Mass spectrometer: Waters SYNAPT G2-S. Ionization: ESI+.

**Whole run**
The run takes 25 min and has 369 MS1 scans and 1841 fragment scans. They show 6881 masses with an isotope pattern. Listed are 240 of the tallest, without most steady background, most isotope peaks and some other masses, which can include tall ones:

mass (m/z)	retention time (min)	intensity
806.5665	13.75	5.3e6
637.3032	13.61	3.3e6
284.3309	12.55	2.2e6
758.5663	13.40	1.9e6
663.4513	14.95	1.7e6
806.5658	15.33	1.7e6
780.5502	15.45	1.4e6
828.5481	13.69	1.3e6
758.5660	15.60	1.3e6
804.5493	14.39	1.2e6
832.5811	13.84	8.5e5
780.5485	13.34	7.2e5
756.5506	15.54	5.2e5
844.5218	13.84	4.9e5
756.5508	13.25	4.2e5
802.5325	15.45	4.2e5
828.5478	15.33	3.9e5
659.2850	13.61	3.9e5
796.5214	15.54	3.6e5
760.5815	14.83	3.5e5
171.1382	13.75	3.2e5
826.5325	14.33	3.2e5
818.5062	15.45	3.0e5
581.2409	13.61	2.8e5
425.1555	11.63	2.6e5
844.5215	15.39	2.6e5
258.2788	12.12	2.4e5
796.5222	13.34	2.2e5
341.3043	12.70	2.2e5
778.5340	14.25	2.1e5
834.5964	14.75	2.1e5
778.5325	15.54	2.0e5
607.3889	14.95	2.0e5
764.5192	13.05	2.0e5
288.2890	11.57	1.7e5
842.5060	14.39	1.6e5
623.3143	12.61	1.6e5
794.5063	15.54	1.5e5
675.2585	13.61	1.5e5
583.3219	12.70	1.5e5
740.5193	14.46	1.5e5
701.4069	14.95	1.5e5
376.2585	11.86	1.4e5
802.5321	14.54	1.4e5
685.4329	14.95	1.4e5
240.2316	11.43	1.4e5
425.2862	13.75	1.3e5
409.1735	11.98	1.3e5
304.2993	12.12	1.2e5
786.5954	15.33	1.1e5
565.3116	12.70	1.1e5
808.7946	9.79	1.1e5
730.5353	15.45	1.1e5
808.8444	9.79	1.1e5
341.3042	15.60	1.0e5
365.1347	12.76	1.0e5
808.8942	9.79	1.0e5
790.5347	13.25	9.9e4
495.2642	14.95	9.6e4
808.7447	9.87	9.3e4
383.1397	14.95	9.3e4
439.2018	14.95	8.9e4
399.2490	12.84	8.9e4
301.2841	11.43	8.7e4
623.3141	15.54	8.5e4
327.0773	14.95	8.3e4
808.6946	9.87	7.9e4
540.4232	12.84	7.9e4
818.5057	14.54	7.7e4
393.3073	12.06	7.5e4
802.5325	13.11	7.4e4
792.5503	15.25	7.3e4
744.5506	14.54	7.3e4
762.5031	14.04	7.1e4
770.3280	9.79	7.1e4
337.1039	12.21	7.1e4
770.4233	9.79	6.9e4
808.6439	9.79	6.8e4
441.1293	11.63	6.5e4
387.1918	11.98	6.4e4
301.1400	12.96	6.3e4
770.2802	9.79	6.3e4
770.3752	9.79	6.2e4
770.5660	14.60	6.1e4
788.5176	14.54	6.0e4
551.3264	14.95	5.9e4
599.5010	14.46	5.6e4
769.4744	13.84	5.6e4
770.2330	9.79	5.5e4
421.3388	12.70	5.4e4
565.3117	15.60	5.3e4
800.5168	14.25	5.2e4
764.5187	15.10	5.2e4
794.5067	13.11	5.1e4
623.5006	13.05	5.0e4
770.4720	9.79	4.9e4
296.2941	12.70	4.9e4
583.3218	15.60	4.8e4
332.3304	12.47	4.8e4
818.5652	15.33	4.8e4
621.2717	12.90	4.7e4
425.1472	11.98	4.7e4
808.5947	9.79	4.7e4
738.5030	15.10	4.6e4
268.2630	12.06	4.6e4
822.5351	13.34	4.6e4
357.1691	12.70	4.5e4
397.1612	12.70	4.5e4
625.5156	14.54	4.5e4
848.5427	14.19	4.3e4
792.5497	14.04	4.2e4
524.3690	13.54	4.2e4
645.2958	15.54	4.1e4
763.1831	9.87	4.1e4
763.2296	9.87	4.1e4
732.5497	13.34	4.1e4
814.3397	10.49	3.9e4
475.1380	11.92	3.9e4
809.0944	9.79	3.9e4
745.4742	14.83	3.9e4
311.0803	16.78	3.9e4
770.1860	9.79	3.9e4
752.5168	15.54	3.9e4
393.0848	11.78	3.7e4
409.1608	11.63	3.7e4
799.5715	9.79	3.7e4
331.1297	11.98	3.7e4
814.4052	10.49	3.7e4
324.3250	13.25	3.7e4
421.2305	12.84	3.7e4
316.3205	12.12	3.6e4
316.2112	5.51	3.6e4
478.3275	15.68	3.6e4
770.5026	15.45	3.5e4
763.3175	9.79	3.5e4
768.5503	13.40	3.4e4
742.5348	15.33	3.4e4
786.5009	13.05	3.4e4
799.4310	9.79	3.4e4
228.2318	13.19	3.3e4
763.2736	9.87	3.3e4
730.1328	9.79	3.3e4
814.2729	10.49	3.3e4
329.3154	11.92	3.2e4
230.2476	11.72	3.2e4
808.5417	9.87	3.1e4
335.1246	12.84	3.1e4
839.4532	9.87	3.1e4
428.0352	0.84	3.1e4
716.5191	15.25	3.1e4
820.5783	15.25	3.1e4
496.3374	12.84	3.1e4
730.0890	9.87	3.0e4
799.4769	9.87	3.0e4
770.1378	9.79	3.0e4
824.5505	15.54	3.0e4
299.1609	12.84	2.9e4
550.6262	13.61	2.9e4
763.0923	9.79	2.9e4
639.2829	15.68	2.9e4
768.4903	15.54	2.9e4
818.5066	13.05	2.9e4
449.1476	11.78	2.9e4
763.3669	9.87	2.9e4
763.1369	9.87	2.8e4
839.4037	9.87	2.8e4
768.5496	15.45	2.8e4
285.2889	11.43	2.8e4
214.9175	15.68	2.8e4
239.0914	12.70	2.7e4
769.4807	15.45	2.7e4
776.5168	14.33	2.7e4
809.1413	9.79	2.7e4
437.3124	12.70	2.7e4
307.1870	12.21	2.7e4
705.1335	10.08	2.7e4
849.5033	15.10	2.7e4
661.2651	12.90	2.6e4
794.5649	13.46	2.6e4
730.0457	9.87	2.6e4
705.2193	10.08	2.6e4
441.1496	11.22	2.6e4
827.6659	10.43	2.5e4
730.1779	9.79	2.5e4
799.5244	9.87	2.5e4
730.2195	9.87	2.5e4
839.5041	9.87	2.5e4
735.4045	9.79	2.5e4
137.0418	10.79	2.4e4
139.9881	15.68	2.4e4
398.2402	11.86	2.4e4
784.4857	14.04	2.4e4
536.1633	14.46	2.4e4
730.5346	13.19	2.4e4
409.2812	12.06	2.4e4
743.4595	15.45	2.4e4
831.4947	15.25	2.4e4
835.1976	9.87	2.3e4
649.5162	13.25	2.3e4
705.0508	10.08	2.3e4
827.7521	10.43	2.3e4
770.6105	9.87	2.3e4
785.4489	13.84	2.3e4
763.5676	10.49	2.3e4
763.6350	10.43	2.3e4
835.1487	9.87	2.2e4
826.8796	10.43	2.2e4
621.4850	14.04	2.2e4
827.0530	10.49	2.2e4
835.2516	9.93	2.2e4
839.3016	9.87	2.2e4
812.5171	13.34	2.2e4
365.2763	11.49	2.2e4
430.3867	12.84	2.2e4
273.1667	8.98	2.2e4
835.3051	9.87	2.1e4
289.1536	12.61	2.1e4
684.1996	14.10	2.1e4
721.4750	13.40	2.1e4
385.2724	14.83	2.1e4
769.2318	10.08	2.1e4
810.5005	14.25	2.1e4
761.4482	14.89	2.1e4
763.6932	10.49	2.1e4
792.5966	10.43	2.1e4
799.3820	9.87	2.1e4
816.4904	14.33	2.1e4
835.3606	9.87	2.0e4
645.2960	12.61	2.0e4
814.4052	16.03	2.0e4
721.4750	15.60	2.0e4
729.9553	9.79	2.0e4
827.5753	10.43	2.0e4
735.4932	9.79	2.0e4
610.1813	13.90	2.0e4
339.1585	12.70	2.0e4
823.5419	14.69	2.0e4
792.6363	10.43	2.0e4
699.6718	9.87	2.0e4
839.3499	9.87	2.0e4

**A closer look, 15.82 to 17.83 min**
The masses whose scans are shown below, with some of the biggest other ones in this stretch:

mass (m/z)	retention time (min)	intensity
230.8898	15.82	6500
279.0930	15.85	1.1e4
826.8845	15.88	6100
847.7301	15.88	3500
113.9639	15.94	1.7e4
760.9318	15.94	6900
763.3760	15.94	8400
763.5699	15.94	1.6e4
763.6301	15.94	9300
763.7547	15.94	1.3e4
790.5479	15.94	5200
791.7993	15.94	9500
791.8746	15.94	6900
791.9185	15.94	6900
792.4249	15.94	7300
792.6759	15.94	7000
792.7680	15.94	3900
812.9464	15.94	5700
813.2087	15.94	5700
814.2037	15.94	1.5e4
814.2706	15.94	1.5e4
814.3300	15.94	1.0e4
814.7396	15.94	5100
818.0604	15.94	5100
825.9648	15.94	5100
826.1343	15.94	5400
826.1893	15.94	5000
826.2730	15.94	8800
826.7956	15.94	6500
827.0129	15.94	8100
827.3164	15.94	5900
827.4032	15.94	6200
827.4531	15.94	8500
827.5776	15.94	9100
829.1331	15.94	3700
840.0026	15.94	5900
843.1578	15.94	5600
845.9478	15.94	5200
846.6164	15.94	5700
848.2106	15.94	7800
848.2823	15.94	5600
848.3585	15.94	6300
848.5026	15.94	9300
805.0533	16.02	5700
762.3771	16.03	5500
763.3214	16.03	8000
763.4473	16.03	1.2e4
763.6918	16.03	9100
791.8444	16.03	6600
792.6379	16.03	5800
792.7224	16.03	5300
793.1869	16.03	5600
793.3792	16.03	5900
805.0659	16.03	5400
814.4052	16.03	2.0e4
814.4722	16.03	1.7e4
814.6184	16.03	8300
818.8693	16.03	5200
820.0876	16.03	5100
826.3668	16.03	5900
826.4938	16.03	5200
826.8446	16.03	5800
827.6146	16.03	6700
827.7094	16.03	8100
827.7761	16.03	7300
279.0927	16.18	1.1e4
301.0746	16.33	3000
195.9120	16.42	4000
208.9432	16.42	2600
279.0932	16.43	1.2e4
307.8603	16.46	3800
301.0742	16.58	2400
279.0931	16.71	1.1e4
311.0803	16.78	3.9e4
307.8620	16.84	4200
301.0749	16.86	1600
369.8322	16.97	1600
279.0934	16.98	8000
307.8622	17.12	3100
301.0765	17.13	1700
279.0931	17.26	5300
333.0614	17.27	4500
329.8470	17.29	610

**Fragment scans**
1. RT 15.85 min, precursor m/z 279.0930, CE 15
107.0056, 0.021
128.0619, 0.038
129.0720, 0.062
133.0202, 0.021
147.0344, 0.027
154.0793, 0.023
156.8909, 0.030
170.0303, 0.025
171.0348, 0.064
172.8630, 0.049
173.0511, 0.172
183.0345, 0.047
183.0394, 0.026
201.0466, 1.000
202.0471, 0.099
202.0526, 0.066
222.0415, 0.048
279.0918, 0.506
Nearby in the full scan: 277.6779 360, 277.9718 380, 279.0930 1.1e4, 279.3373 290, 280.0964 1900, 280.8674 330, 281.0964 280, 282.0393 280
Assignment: Tentatively Triphenylphosphine oxide, O=P(c1ccccc1)(c1ccccc1)c1ccccc1 (C18H15OP, [M+H]+). This scan alone may not settle the call.
Chance of each structure for C18H15OP [M+H]+: Triphenylphosphine oxide, O=P(c1ccccc1)(c1ccccc1)c1ccccc1, p=0.54 | 5-phenyl-8,9-dihydrobenzo[b]phosphindole 5-oxide, O=P1(c2ccccc2)C2=C(CCC=C2)c2ccccc21, p=0.06 | 2-diphenylphosphanylphenol, Oc1ccccc1P(c1ccccc1)c1ccccc1, p=0.05 | not listed, p=0.35
Annotated peaks: 279.0918 precursor | 201.0466 C12H10OP+ (loss of C6H6)

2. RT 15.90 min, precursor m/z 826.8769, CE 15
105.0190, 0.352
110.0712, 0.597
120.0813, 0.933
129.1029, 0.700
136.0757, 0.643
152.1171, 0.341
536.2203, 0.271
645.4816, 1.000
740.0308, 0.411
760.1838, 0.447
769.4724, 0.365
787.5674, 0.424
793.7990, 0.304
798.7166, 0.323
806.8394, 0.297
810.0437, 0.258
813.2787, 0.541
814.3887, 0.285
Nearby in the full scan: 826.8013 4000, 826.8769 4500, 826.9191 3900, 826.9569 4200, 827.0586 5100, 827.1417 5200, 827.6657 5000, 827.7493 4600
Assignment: No confident match or formula. The spectrum may be mixed.

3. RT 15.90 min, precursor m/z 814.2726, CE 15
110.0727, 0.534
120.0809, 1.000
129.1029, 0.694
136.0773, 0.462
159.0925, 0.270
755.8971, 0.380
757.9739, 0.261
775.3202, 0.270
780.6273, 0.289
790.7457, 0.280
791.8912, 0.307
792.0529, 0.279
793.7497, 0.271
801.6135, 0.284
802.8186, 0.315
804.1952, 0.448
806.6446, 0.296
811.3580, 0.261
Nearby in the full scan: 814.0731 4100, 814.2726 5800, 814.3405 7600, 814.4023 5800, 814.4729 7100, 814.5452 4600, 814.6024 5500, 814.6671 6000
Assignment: Likely multiply charged ion. Another ion of the same compound would help confirm this. The spectrum may be mixed.

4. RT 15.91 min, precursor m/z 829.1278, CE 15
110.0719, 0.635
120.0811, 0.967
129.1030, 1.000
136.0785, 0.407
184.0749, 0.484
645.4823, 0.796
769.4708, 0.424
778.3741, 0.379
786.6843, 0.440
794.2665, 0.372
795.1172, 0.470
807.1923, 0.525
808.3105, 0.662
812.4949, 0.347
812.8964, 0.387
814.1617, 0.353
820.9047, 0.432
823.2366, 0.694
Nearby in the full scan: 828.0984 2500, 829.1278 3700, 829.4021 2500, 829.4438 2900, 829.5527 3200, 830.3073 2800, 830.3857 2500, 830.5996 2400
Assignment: Unassigned. The spectrum may be mixed.

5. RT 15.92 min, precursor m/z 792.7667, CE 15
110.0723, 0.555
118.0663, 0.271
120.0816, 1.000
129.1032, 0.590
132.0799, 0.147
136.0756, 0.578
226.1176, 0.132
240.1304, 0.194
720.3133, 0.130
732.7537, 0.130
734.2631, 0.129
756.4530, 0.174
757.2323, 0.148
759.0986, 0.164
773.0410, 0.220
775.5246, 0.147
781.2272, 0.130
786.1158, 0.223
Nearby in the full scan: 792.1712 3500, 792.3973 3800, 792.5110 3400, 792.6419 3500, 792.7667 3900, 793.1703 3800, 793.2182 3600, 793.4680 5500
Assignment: Not annotated. The spectrum may be mixed.

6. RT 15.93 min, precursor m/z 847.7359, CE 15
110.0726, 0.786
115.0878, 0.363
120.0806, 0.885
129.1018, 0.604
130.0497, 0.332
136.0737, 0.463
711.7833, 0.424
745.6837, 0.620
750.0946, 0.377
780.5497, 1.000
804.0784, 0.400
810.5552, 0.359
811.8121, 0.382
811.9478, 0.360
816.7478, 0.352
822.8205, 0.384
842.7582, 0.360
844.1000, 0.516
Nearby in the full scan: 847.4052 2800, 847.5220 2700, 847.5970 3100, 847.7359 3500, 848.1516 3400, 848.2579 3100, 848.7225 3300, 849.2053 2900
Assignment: Not annotated. The spectrum may be mixed.

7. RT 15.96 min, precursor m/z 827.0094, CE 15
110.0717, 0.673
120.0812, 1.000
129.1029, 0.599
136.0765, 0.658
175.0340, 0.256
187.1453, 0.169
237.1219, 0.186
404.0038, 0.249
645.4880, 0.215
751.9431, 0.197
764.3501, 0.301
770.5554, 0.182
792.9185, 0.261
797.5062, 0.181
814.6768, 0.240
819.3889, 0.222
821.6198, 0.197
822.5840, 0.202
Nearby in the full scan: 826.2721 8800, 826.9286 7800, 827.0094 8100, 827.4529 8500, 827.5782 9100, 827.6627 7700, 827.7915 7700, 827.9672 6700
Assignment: Unknown. The spectrum may be mixed.

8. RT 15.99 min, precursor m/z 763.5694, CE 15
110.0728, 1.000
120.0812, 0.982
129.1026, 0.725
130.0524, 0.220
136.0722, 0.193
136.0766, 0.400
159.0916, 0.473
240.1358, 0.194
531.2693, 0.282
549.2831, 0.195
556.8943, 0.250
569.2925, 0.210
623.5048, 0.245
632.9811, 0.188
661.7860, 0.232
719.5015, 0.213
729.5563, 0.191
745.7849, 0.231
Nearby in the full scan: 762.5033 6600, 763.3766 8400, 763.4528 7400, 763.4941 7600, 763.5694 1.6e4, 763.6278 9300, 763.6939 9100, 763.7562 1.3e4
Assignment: No confident match or formula. The spectrum may be mixed.

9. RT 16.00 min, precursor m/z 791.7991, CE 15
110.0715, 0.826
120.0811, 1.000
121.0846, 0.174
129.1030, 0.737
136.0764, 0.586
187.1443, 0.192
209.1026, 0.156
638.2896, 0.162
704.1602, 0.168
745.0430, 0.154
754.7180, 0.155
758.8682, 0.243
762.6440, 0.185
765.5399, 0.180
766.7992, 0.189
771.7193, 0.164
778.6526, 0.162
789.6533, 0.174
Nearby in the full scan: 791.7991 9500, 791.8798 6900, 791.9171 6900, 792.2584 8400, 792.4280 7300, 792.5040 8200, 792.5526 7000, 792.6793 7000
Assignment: No annotation. The spectrum may be mixed.

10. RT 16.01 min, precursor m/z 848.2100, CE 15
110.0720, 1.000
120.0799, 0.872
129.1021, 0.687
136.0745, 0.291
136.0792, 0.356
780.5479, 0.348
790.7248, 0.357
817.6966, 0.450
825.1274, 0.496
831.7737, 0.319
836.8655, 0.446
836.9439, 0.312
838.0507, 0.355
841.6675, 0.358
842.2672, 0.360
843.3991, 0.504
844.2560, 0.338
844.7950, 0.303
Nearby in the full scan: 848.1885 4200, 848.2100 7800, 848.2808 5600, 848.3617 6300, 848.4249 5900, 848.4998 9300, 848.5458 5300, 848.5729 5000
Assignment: No annotation. The spectrum may be mixed.

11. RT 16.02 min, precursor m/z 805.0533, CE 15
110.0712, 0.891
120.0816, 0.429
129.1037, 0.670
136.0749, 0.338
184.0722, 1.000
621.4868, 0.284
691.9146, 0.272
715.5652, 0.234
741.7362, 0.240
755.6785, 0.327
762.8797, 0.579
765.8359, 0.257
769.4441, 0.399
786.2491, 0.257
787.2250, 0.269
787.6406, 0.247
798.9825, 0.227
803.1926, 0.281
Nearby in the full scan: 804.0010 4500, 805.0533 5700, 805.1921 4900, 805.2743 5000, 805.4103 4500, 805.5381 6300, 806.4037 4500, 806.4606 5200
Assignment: No confident match or formula. The spectrum may be mixed.

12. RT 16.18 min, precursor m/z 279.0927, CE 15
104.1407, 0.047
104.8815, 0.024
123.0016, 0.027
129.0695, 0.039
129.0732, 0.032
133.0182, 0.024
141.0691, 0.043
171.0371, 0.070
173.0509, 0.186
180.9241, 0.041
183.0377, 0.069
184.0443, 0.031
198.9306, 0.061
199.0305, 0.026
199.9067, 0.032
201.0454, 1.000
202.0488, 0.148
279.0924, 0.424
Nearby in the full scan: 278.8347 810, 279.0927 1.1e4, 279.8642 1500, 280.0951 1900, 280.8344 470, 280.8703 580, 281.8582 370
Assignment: Tentatively Triphenylphosphine oxide, O=P(c1ccccc1)(c1ccccc1)c1ccccc1 (C18H15OP, [M+H]+). Class: Benzene and substituted derivatives. This scan alone may not settle the call.
Chance of each structure for C18H15OP [M+H]+: Triphenylphosphine oxide, O=P(c1ccccc1)(c1ccccc1)c1ccccc1, p=0.57 | not listed, p=0.43
Annotated peaks: 279.0924 precursor | 201.0454 C12H10OP+ (loss of C6H6)

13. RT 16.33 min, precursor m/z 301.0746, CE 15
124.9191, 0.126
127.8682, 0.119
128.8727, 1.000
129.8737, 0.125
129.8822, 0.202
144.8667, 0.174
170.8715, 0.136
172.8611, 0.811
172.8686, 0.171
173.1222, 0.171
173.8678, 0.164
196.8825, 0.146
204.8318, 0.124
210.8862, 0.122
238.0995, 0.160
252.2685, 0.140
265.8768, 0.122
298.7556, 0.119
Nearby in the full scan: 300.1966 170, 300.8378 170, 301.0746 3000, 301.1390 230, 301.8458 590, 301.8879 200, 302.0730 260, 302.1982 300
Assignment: The ion is C18H15NaOP+. Another ion of the same compound would help confirm this. Some main peaks are unassigned, so the spectrum may be mixed.

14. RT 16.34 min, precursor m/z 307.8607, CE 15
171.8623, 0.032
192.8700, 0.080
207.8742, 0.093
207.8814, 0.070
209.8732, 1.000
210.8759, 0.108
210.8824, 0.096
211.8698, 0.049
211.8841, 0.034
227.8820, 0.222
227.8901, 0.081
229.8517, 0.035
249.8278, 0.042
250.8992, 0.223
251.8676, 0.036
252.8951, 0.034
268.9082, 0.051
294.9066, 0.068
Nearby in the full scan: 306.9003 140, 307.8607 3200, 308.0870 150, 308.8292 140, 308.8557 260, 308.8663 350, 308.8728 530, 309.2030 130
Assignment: Likely inorganic or metal-containing ion.

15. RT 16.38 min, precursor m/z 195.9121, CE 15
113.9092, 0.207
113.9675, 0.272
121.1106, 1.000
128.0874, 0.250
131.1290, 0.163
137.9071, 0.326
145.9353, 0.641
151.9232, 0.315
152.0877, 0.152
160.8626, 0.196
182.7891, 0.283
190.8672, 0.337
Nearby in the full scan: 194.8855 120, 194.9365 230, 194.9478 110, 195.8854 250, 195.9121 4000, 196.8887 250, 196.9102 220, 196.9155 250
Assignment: Losses from the precursor: CO2 to 151.9232.

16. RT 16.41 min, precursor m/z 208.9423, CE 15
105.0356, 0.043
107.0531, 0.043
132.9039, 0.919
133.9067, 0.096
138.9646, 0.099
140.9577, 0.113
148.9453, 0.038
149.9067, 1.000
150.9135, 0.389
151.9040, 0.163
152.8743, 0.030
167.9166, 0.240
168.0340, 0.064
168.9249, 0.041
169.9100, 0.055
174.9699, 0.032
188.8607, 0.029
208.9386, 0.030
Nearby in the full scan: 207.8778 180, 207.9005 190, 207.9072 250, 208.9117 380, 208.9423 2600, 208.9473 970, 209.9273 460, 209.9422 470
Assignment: Likely inorganic or metal-containing ion. The spectrum may be mixed.

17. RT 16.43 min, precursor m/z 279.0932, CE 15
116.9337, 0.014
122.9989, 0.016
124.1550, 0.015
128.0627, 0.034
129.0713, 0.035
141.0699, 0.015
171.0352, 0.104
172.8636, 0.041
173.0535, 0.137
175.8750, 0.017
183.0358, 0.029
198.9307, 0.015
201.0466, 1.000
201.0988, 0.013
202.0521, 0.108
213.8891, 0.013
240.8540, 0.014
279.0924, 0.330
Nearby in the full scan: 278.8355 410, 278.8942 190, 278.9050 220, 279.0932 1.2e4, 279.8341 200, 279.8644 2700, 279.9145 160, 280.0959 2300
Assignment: [M+H]+ of C18H15OP, probably Triphenylphosphine oxide, O=P(c1ccccc1)(c1ccccc1)c1ccccc1. Class: Benzene and substituted derivatives. This scan alone may not settle the call.
Chance of each structure for C18H15OP [M+H]+: Triphenylphosphine oxide, O=P(c1ccccc1)(c1ccccc1)c1ccccc1, p=0.78 | not listed, p=0.22
Annotated peaks: 279.0924 precursor | 201.0466 C12H10OP+ (loss of C6H6)

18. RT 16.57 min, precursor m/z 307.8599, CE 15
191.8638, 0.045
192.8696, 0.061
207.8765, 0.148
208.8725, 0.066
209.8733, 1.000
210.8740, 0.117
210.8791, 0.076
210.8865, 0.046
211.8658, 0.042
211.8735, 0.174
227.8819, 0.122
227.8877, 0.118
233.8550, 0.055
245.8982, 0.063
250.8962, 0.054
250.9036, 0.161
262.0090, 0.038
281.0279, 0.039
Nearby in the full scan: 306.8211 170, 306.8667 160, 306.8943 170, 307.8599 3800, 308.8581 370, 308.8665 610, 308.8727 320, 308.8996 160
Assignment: Likely inorganic or metal-containing ion.

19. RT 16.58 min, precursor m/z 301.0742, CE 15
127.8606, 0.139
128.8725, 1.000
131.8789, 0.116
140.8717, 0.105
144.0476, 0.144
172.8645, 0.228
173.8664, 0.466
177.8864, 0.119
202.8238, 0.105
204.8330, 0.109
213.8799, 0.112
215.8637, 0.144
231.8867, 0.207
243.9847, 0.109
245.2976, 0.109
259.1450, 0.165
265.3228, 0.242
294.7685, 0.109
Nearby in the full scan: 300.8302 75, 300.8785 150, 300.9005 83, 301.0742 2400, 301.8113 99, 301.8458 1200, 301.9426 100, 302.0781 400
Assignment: The ion is C18H15NaOP+. Another ion of the same compound would help confirm this. Some main peaks are unassigned, so the spectrum may be mixed.

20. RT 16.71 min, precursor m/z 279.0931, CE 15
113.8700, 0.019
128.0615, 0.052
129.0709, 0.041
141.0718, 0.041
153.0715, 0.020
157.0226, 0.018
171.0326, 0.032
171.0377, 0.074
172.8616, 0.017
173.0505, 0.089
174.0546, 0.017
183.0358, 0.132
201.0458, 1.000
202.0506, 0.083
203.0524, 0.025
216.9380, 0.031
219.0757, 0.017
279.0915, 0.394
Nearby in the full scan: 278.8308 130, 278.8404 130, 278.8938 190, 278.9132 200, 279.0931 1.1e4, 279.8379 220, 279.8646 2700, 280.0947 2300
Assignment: Tentatively Triphenylphosphine oxide, O=P(c1ccccc1)(c1ccccc1)c1ccccc1 (C18H15OP, [M+H]+). This scan alone may not settle the call.
Chance of each structure for C18H15OP [M+H]+: Triphenylphosphine oxide, O=P(c1ccccc1)(c1ccccc1)c1ccccc1, p=0.68 | 5-phenyl-8,9-dihydrobenzo[b]phosphindole 5-oxide, O=P1(c2ccccc2)C2=C(CCC=C2)c2ccccc21, p=0.03 | not listed, p=0.29
Annotated peaks: 279.0915 precursor | 201.0458 C12H10OP+ (loss of C6H6)

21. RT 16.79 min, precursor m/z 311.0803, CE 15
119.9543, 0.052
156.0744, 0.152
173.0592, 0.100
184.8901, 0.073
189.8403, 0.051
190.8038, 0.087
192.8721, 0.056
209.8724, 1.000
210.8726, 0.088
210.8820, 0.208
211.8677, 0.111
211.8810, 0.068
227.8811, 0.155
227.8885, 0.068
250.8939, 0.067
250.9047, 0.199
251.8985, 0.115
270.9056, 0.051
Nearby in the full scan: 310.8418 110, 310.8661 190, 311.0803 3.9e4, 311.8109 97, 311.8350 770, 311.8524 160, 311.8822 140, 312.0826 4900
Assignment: Ion formula probably C12H15N4O4S+. Some main peaks are unassigned, so the spectrum may be mixed.

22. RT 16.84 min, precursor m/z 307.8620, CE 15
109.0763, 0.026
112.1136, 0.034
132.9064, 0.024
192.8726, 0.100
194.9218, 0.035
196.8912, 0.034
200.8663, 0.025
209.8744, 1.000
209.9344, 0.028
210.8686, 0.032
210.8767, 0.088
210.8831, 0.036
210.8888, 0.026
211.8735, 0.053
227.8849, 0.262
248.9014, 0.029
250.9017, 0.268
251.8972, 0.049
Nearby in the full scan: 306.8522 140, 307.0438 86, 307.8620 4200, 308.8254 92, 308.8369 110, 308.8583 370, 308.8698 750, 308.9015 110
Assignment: Likely inorganic or metal-containing ion.

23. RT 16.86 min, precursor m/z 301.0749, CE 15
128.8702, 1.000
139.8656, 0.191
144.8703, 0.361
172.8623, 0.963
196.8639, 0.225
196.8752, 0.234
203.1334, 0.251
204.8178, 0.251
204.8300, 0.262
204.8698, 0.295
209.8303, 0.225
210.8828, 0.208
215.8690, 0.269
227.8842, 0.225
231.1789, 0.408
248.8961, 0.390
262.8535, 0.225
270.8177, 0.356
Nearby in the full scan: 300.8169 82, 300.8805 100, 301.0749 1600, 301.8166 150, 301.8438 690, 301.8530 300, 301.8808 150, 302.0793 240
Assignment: The ion is C18H15NaOP+. Another ion of the same compound would help confirm this. Some main peaks are unassigned, so the spectrum may be mixed.

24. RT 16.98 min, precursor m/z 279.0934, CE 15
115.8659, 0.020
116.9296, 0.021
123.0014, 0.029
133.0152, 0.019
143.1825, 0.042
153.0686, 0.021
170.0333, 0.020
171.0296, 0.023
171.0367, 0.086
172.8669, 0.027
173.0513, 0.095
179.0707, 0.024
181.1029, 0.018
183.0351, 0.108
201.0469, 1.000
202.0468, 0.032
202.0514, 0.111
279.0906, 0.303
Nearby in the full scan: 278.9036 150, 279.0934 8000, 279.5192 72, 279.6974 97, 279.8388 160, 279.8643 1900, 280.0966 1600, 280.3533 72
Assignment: C18H16OP+; most likely C18H15OP as [M+H]+. No structure assigned. Class: Benzene and substituted derivatives. This scan alone may not settle the call.
Chance of each structure for C18H15OP [M+H]+: Triphenylphosphine oxide, O=P(c1ccccc1)(c1ccccc1)c1ccccc1, p=0.10 | not listed, p=0.90
Annotated peaks: 279.0906 precursor | 201.0469 C12H10OP+ (loss of C6H6)

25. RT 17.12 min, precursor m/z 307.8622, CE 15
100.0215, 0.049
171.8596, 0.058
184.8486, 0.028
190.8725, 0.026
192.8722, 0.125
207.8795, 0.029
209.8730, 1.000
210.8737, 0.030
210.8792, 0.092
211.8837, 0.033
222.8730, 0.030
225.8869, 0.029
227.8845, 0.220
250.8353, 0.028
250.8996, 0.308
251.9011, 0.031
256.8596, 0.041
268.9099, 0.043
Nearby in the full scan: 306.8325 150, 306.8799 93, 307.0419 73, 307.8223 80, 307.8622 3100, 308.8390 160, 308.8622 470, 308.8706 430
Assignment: Likely inorganic or metal-containing ion.

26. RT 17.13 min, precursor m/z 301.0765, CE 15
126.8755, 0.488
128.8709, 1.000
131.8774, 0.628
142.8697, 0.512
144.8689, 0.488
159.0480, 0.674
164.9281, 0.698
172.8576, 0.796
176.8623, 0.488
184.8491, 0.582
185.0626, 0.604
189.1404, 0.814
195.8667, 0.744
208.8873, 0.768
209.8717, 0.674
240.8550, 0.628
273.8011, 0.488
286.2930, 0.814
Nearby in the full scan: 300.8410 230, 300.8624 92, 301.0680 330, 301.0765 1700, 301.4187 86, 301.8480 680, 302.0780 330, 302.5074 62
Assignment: Ion formula probably C18H15NaOP+. Another ion of the same compound would help confirm this. Some main peaks are unassigned, so the spectrum may be mixed.

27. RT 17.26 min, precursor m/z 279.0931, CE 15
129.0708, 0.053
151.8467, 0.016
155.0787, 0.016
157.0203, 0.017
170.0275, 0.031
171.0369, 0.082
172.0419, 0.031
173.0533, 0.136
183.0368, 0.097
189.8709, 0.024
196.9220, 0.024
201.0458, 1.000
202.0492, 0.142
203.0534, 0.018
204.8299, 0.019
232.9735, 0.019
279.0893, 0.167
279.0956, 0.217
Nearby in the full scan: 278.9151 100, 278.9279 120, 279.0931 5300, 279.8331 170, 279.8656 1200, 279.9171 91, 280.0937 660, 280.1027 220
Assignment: Tentatively Triphenylphosphine oxide, O=P(c1ccccc1)(c1ccccc1)c1ccccc1 (C18H15OP, [M+H]+). This scan alone may not settle the call.
Chance of each structure for C18H15OP [M+H]+: Triphenylphosphine oxide, O=P(c1ccccc1)(c1ccccc1)c1ccccc1, p=0.70 | not listed, p=0.30
Annotated peaks: 279.0956 precursor | 201.0458 C12H10OP+ (loss of C6H6)

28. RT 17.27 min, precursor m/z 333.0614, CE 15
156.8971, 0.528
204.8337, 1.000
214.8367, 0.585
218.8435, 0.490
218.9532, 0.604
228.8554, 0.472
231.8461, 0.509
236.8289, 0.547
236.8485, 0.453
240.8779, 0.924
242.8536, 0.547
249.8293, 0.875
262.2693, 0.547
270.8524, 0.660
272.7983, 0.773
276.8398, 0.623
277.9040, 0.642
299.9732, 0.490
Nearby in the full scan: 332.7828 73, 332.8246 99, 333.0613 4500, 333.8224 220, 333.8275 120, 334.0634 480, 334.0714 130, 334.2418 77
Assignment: Ion formula probably C12H14N4NaO4S+. Another ion of the same compound would help confirm this. Some main peaks are unassigned, so the spectrum may be mixed.

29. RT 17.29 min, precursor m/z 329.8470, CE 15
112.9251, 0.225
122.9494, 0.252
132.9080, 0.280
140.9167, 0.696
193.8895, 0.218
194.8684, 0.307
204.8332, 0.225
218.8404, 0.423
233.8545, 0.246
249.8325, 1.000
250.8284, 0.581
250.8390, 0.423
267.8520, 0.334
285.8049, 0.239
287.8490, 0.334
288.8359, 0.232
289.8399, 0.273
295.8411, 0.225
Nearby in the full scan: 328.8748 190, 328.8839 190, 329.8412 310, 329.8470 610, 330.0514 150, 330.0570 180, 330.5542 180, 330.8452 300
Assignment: Not annotated. The spectrum may be mixed.

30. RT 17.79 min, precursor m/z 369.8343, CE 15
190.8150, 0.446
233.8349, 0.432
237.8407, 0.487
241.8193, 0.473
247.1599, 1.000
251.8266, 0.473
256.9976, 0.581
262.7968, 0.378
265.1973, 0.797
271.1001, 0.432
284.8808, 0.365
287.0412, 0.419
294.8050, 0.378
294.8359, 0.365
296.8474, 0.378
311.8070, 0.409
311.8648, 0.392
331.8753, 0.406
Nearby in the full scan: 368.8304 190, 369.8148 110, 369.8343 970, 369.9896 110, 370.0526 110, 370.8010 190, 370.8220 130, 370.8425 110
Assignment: Losses from the precursor: C2H5NO2 to 294.8050. The spectrum may be mixed.

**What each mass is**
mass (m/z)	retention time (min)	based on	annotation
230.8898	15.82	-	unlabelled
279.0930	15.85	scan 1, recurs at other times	tentatively Triphenylphosphine oxide, C18H15OP [M+H]+, usually a lab contaminant (perhaps background, or a peak's tail)
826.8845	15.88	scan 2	unlabelled
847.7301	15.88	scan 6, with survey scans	probably an isotope peak of 847.4053
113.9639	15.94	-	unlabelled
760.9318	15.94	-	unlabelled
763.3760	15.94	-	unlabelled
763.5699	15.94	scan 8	unlabelled
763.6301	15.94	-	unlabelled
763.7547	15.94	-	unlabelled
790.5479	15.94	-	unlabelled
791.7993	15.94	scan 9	unlabelled
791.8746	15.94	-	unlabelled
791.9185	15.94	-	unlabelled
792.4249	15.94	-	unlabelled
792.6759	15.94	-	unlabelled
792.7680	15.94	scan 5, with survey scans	probably an isotope peak of 792.4249
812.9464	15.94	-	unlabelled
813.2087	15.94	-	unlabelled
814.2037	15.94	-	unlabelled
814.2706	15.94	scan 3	probably a multiply charged ion
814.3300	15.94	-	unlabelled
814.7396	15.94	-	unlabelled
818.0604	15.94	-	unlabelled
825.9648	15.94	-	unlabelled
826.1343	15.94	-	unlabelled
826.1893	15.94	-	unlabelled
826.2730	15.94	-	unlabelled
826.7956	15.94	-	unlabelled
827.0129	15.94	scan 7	unlabelled
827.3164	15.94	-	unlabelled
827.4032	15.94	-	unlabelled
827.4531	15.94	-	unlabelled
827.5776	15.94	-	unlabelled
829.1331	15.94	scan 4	unlabelled
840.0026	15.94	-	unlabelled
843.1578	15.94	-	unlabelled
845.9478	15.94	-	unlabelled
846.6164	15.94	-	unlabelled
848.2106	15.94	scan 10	unlabelled
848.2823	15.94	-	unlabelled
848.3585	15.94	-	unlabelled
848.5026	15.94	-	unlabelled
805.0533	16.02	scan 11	unlabelled
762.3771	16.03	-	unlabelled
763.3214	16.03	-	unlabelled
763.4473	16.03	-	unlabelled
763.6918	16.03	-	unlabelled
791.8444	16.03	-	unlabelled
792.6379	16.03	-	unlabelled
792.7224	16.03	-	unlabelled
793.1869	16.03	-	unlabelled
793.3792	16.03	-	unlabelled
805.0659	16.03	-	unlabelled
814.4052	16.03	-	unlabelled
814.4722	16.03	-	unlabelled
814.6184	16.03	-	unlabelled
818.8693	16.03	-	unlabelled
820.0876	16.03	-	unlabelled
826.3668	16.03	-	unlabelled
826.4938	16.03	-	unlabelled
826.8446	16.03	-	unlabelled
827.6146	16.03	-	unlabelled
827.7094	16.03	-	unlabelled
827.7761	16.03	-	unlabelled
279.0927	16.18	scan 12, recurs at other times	tentatively Triphenylphosphine oxide, C18H15OP [M+H]+, usually a lab contaminant (perhaps background, or a peak's tail)
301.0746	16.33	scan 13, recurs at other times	probably C18H15NaOP+ (the spectrum may be mixed) (perhaps background, or a peak's tail)
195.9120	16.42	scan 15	unlabelled
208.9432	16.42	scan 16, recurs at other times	probably an inorganic or metal-containing ion (perhaps background, or a peak's tail)
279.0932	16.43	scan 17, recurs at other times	likely Triphenylphosphine oxide, C18H15OP [M+H]+, usually a lab contaminant (perhaps background, or a peak's tail)
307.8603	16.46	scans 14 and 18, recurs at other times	probably an inorganic or metal-containing ion (perhaps background, or a peak's tail)
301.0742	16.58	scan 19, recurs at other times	probably C18H15NaOP+ (the spectrum may be mixed) (perhaps background, or a peak's tail)
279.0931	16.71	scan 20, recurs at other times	tentatively Triphenylphosphine oxide, C18H15OP [M+H]+, usually a lab contaminant (perhaps background, or a peak's tail)
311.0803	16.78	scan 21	tentatively C12H15N4O4S+ (the spectrum may be mixed)
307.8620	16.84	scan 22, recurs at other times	probably an inorganic or metal-containing ion (perhaps background, or a peak's tail)
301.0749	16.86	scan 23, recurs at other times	probably C18H15NaOP+ (the spectrum may be mixed) (perhaps background, or a peak's tail)
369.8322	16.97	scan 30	unlabelled
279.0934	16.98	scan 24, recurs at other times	probably C18H15OP [M+H]+ (perhaps background, or a peak's tail)
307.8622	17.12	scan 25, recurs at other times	probably an inorganic or metal-containing ion (perhaps background, or a peak's tail)
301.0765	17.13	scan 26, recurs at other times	tentatively C18H15NaOP+ (the spectrum may be mixed) (perhaps background, or a peak's tail)
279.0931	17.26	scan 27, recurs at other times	tentatively Triphenylphosphine oxide, C18H15OP [M+H]+, usually a lab contaminant (perhaps background, or a peak's tail)
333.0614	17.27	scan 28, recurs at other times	tentatively C12H14N4NaO4S+ (the spectrum may be mixed) (perhaps background, or a peak's tail)
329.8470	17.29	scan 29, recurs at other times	unlabelled (perhaps background, or a peak's tail)